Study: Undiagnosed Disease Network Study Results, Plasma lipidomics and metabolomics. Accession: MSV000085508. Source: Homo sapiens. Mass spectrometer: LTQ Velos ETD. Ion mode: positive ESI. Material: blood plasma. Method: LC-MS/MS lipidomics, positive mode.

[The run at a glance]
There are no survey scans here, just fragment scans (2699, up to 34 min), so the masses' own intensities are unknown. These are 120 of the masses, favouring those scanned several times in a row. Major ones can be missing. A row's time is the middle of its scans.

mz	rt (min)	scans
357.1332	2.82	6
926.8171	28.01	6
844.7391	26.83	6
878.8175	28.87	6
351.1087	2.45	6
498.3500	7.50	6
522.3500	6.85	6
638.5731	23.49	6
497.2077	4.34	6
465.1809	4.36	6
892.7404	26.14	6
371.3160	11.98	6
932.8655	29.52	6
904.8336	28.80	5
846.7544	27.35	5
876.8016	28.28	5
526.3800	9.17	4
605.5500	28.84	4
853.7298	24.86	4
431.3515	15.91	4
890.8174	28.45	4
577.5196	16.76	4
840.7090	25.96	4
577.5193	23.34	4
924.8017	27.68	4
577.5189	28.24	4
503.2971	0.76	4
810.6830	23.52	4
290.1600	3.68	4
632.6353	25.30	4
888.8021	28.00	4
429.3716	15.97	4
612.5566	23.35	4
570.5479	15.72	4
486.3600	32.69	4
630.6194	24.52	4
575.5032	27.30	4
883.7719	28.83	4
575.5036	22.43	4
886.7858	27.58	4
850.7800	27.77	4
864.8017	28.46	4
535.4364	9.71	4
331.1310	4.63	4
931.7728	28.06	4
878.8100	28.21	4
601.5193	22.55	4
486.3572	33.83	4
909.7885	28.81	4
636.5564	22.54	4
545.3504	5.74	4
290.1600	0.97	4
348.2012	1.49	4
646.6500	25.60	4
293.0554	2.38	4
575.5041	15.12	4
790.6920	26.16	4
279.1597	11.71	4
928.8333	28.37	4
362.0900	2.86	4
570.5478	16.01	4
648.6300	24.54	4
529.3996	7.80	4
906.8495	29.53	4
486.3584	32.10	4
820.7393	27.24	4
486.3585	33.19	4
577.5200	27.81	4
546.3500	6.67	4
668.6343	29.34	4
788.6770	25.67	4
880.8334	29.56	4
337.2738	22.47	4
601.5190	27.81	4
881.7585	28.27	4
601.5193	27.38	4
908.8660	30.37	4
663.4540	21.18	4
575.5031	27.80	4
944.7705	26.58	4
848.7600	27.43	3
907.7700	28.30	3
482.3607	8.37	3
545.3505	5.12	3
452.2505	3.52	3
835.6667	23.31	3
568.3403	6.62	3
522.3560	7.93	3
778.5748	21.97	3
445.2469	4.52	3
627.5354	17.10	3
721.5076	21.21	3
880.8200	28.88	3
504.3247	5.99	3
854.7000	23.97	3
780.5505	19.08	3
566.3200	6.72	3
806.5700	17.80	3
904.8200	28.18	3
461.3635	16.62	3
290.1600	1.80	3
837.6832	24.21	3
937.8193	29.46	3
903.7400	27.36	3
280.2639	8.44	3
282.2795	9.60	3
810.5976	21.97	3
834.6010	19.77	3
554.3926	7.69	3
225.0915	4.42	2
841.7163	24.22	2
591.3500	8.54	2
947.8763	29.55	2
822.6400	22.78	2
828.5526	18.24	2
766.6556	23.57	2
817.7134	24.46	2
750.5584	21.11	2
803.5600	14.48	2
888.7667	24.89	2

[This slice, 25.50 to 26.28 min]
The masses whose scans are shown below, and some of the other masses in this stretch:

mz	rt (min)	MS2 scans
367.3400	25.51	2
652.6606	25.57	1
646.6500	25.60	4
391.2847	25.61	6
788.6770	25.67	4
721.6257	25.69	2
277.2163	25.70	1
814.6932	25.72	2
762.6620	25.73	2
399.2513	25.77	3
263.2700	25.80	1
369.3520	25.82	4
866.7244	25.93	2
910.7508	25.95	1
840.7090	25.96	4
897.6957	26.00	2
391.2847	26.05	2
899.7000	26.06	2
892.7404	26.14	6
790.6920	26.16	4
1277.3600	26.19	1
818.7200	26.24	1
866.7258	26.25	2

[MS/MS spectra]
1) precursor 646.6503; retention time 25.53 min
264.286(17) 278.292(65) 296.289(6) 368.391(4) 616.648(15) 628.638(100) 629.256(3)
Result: Ion C43H84NO2+, likely [M+H-H2O]+ of C43H85NO3; structure open. (p = 0.92). Class: Sphingolipids. A better scan would help confirm this.
Peak formulas, by exact mass: 628.638 C43H82NO+ loss of H2O

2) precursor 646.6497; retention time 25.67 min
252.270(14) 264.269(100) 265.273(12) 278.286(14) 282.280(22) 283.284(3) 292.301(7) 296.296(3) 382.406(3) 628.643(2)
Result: Lipid: Cer 18:1;O2/25:0 (C43H85NO3, [M+H-H2O]+).
Peak formulas, by exact mass: 292.301 C20H38N+; 282.280 C18H36NO+; 278.286 C19H36N+; 264.269 C18H34N+; 252.270 C17H34N+

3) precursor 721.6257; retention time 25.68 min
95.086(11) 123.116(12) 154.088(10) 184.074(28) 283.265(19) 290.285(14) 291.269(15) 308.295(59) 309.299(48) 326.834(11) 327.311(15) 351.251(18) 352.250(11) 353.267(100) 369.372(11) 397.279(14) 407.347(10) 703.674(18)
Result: Small ions: 123.116 C9H15+, 95.086 C7H11+.

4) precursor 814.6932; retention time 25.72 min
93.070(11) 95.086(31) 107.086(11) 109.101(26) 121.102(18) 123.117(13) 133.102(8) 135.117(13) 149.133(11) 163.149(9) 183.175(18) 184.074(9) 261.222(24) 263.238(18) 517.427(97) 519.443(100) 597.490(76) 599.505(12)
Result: Lipid: TG 48:5 (C51H88O6, [M+NH4]+). Only the total of carbons and double bonds is known.
Peak formulas, by exact mass: 599.505 C39H67O4+; 597.490 C39H65O4+; 519.443 C33H59O4+; 517.427 C33H57O4+; 263.238 C18H31O+; 261.222 C18H29O+; 183.175 C12H23O+; 163.149 C12H19+; 149.133 C11H17+; 135.117 C10H15+; 133.102 C10H13+; 123.117 C9H15+; 121.102 C9H13+; 109.101 C8H13+; 107.086 C8H11+; 95.086 C7H11+; 93.070 C7H9+

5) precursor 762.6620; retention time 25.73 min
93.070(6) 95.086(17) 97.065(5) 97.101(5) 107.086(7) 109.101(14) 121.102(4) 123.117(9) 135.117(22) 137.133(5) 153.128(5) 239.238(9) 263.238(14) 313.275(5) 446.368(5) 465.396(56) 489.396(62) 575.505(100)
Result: Lipid: TG 44:3 (C47H84O6, [M+NH4]+).
Peak formulas, by exact mass: 575.505 C37H67O4+ loss of C10H21NO2; 489.396 C31H53O4+; 465.396 C29H53O4+; 313.275 C19H37O3+; 263.238 C18H31O+; 239.238 C16H31O+; 153.128 C10H17O+; 137.133 C10H17+; 135.117 C10H15+; 123.117 C9H15+; 121.102 C9H13+; 109.101 C8H13+; 107.086 C8H11+; 97.101 C7H13+; 97.065 C6H9O+; 95.086 C7H11+; 93.070 C7H9+

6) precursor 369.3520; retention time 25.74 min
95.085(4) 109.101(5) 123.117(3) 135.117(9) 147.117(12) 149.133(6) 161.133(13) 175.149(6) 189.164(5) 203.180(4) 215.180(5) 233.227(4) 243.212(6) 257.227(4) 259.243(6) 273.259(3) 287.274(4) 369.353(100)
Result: Composition C27H45+; not identified further. (p = 1.00).
Peak formulas, by exact mass: 369.353 C27H45+ (precursor); 287.274 C21H35+ loss of C6H10; 273.259 C20H33+ loss of C7H12; 259.243 C19H31+ loss of C8H14; 257.227 C19H29+ loss of C8H16; 243.212 C18H27+ loss of C9H18; 233.227 C17H29+ loss of C10H16; 215.180 C16H23+ loss of C11H22; 203.180 C15H23+ loss of C12H22; 189.164 C14H21+ loss of C13H24; 175.149 C13H19+ loss of C14H26; 161.133 C12H17+; 149.133 C11H17+; 147.117 C11H15+; 135.117 C10H15+; 123.117 C9H15+; 109.101 C8H13+; 95.085 C7H11+

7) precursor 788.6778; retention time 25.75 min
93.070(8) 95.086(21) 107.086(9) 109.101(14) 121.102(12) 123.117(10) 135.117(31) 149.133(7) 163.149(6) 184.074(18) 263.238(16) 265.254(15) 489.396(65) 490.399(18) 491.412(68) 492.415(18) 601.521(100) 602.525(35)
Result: triacylglycerol; TG 46:4; C49H86O6; [M+NH4]+. Only the total of carbons and double bonds is known.
Peak formulas, by exact mass: 601.521 C39H69O4+ loss of C10H21NO2; 491.412 C31H55O4+; 489.396 C31H53O4+; 265.254 C18H33O+; 263.238 C18H31O+; 163.149 C12H19+; 149.133 C11H17+; 135.117 C10H15+; 123.117 C9H15+; 121.102 C9H13+; 109.101 C8H13+; 107.086 C8H11+; 95.086 C7H11+; 93.070 C7H9+

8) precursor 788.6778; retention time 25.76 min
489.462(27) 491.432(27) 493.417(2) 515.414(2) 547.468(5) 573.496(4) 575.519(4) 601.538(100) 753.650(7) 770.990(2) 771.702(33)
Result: Tentative composition C49H90NO6+.

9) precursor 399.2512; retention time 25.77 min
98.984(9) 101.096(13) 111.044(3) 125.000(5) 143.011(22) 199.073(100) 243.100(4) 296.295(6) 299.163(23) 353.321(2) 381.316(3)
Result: Level 3: C18H39O7P | [M+H]+ | Tri(butoxyethyl)phosphate or isomer | CCCCOCCOP(=O)(OCCOCCCC)OCCOCCCC.
Peak formulas, by exact mass: 299.163 C12H28O6P+ loss of C6H12O; 243.100 C8H20O6P+ loss of C10H20O; 199.073 C6H16O5P+; 143.011 C2H8O5P+; 125.000 C2H6O4P+; 101.096 C6H13O+; 98.984 H4O4P+

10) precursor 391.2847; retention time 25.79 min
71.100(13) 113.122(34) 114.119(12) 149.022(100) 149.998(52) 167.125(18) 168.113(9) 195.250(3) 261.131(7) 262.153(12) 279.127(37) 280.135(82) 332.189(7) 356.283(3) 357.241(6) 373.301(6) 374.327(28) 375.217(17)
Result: Tentative composition C24H39O4+. Some main peaks are unassigned, so the spectrum may be mixed.

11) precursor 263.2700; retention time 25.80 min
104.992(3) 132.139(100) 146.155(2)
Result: Tentative composition C14H35N2O2+. (p = 0.74).
Peak formulas, by exact mass: 132.139 C7H18NO+ loss of C7H17NO

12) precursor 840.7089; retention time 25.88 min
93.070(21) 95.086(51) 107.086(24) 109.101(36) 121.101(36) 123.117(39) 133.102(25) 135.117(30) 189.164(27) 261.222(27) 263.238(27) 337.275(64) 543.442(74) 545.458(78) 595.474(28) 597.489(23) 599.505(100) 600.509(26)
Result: Lipid: TG 50:6 (C53H90O6, [M+NH4]+).
Peak formulas, by exact mass: 599.505 C39H67O4+; 597.489 C39H65O4+; 595.474 C39H63O4+; 545.458 C35H61O4+; 543.442 C35H59O4+; 337.275 C21H37O3+; 263.238 C18H31O+; 261.222 C18H29O+; 189.164 C14H21+; 135.117 C10H15+; 133.102 C10H13+; 123.117 C9H15+; 121.101 C9H13+; 109.101 C8H13+; 107.086 C8H11+; 95.086 C7H11+; 93.070 C7H9+

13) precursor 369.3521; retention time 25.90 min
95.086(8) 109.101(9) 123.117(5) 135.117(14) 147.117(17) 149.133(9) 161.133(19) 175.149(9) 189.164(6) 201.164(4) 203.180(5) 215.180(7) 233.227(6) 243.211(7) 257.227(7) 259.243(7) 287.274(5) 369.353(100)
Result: Composition C27H45+; not identified further. (p = 1.00).
Peak formulas, by exact mass: 369.353 C27H45+ (precursor); 287.274 C21H35+ loss of C6H10; 259.243 C19H31+ loss of C8H14; 257.227 C19H29+ loss of C8H16; 243.211 C18H27+ loss of C9H18; 233.227 C17H29+ loss of C10H16; 215.180 C16H23+ loss of C11H22; 203.180 C15H23+ loss of C12H22; 201.164 C15H21+ loss of C12H24; 189.164 C14H21+ loss of C13H24; 175.149 C13H19+ loss of C14H26; 161.133 C12H17+; 149.133 C11H17+; 147.117 C11H15+; 135.117 C10H15+; 123.117 C9H15+; 109.101 C8H13+; 95.086 C7H11+

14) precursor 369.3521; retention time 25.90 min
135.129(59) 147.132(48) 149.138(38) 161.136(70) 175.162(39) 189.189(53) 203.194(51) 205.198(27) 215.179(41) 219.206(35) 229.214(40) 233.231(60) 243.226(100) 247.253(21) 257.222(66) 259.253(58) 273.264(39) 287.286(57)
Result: Tentative composition C27H45+. A better scan would help confirm this. Some main peaks are unassigned, so the spectrum may be mixed.

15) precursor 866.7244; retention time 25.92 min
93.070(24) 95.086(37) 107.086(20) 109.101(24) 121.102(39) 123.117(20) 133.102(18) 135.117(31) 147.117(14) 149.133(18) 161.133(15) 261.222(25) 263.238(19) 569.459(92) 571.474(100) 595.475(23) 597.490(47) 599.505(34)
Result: Lipid: TG 52:7 (C55H92O6, [M+NH4]+).
Peak formulas, by exact mass: 599.505 C39H67O4+; 597.490 C39H65O4+; 595.475 C39H63O4+; 571.474 C37H63O4+; 569.459 C37H61O4+; 263.238 C18H31O+; 261.222 C18H29O+; 161.133 C12H17+; 149.133 C11H17+; 147.117 C11H15+; 135.117 C10H15+; 133.102 C10H13+; 123.117 C9H15+; 121.102 C9H13+; 109.101 C8H13+; 107.086 C8H11+; 95.086 C7H11+; 93.070 C7H9+

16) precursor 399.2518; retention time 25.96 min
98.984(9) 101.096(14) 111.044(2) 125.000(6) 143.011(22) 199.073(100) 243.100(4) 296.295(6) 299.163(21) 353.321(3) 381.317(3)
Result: Formula C18H39O7P, ion [M+H]+. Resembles Tri(butoxyethyl)phosphate (O(CCCC)CCOP(=O)(OCCOCCCC)OCCOCCCC) but not peak for peak; possibly an isomer.
Peak formulas, by exact mass: 299.163 C12H28O6P+ loss of C6H12O; 243.100 C8H20O6P+ loss of C10H20O; 199.073 C6H16O5P+; 143.011 C2H8O5P+; 125.000 C2H6O4P+

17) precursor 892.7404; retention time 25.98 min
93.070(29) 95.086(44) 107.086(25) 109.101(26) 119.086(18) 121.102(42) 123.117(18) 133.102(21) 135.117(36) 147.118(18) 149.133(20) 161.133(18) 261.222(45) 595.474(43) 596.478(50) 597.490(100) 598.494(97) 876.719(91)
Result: Lipid: TG 54:8 (C57H94O6, [M+NH4]+). Only the total of carbons and double bonds is known.
Peak formulas, by exact mass: 876.719 C57H96O6+•; 597.490 C39H65O4+; 595.474 C39H63O4+; 261.222 C18H29O+; 161.133 C12H17+; 149.133 C11H17+; 147.118 C11H15+; 135.117 C10H15+; 133.102 C10H13+; 123.117 C9H15+; 121.102 C9H13+; 119.086 C9H11+; 109.101 C8H13+; 107.086 C8H11+; 95.086 C7H11+; 93.070 C7H9+

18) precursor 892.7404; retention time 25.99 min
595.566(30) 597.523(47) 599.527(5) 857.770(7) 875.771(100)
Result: Tentative composition C57H98NO6+. Some main peaks are unassigned, so the spectrum may be mixed.

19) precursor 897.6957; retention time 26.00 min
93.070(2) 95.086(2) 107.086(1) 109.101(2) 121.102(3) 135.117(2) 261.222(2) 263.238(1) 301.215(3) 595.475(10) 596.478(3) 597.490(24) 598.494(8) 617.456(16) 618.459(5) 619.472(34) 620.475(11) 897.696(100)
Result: Ion C57H94NaO6+, likely [M+Na]+ of C57H94O6; structure open. (p = 0.95).
Peak formulas, by exact mass: 897.696 C57H94NaO6+ (precursor); 597.490 C39H65O4+; 595.475 C39H63O4+; 301.215 C18H30NaO2+; 263.238 C18H31O+; 261.222 C18H29O+; 135.117 C10H15+; 121.102 C9H13+; 109.101 C8H13+; 107.086 C8H11+; 95.086 C7H11+; 93.070 C7H9+

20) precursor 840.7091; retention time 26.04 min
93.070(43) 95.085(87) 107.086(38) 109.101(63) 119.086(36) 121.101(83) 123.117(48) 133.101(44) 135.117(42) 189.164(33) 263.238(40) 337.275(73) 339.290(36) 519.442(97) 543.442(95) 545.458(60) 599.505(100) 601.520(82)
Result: Level 3: TG 50:6 | C53H90O6 | [M+NH4]+. Only the total of carbons and double bonds is known.
Peak formulas, by exact mass: 601.520 C39H69O4+; 599.505 C39H67O4+; 545.458 C35H61O4+; 543.442 C35H59O4+; 519.442 C33H59O4+; 339.290 C21H39O3+; 337.275 C21H37O3+; 263.238 C18H31O+; 189.164 C14H21+; 135.117 C10H15+; 133.101 C10H13+; 123.117 C9H15+; 121.101 C9H13+; 119.086 C9H11+; 109.101 C8H13+; 107.086 C8H11+; 95.085 C7H11+; 93.070 C7H9+

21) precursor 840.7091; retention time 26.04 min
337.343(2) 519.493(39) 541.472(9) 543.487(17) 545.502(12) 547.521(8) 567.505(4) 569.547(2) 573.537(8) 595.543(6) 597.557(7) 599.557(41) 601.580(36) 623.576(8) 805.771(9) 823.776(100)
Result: Tentative composition C53H94NO6+.

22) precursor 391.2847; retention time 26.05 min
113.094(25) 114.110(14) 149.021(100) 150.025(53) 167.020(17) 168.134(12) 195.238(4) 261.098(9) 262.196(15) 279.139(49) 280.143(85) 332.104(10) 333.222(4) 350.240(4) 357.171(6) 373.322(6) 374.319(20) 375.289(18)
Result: Tentative composition C24H39O4+. Some main peaks are unassigned, so the spectrum may be mixed.

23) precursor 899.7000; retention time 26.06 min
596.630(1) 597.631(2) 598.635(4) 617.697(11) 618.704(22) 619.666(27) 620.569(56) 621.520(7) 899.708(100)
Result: Tentative composition C57H94NaO6+. The selected precursor is its M+2 isotope peak.

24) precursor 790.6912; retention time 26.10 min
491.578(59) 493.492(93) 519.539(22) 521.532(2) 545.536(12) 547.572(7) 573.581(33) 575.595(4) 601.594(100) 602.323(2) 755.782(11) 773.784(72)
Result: Composition C49H92NO6+; not identified further. A better scan would help confirm this.

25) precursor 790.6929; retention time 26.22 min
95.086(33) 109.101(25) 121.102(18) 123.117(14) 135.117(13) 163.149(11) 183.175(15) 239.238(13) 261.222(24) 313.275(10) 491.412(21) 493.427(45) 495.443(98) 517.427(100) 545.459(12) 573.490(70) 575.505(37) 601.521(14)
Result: Level 3: TG 46:3 | C49H88O6 | [M+NH4]+.
Peak formulas, by exact mass: 601.521 C39H69O4+ loss of C10H23NO2; 575.505 C37H67O4+; 573.490 C37H65O4+; 545.459 C35H61O4+; 517.427 C33H57O4+; 495.443 C31H59O4+; 493.427 C31H57O4+; 491.412 C31H55O4+; 313.275 C19H37O3+; 261.222 C18H29O+; 239.238 C16H31O+; 183.175 C12H23O+; 163.149 C12H19+; 135.117 C10H15+; 123.117 C9H15+; 121.102 C9H13+; 109.101 C8H13+; 95.086 C7H11+

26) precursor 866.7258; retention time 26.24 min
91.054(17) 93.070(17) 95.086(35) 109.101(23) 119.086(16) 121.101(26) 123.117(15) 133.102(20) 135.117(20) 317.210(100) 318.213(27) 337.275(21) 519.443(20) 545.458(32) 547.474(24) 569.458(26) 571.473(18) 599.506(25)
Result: Lipid: TG 52:7 (C55H92O6, [M+NH4]+). Sum composition; the individual chains are not resolved.
Peak formulas, by exact mass: 599.506 C39H67O4+; 571.473 C37H63O4+; 569.458 C37H61O4+; 547.474 C35H63O4+; 545.458 C35H61O4+; 519.443 C33H59O4+; 337.275 C21H37O3+; 135.117 C10H15+; 133.102 C10H13+; 123.117 C9H15+; 121.101 C9H13+; 119.086 C9H11+; 109.101 C8H13+; 95.086 C7H11+; 93.070 C7H9+; 91.054 C7H7+

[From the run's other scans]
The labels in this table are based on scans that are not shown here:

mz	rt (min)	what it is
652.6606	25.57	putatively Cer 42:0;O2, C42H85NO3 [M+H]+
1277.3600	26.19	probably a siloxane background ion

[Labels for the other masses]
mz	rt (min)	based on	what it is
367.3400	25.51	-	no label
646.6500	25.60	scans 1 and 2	Cer 18:1;O2/25:0, C43H85NO3 [M+H-H2O]+
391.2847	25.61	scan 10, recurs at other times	tentatively C24H39O4+ (the spectrum may be mixed) (perhaps background, or a peak's tail)
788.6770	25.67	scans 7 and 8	TG 46:4, C49H86O6 [M+NH4]+
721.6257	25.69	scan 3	no label
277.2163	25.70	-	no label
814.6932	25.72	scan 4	TG 48:5, C51H88O6 [M+NH4]+
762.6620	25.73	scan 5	TG 44:3, C47H84O6 [M+NH4]+
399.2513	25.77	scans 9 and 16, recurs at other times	tentatively Tri(butoxyethyl)phosphate or an isomer, C18H39O7P [M+H]+, usually a lab contaminant (perhaps background, or a peak's tail)
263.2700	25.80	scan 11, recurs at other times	tentatively C14H35N2O2+ (perhaps background, or a peak's tail)
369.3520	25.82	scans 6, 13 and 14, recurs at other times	C27H45+ (perhaps background, or a peak's tail)
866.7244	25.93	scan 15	TG 52:7, C55H92O6 [M+NH4]+
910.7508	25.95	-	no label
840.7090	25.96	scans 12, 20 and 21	TG 50:6, C53H90O6 [M+NH4]+
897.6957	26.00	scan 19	probably C57H94O6 [M+Na]+
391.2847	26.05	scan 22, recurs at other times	tentatively C24H39O4+ (the spectrum may be mixed) (perhaps background, or a peak's tail)
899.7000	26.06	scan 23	perhaps an isotope peak of C57H94NaO6+
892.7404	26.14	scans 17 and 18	TG 54:8, C57H94O6 [M+NH4]+
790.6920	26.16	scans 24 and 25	TG 46:3, C49H88O6 [M+NH4]+
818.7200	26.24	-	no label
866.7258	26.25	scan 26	TG 52:7, C55H92O6 [M+NH4]+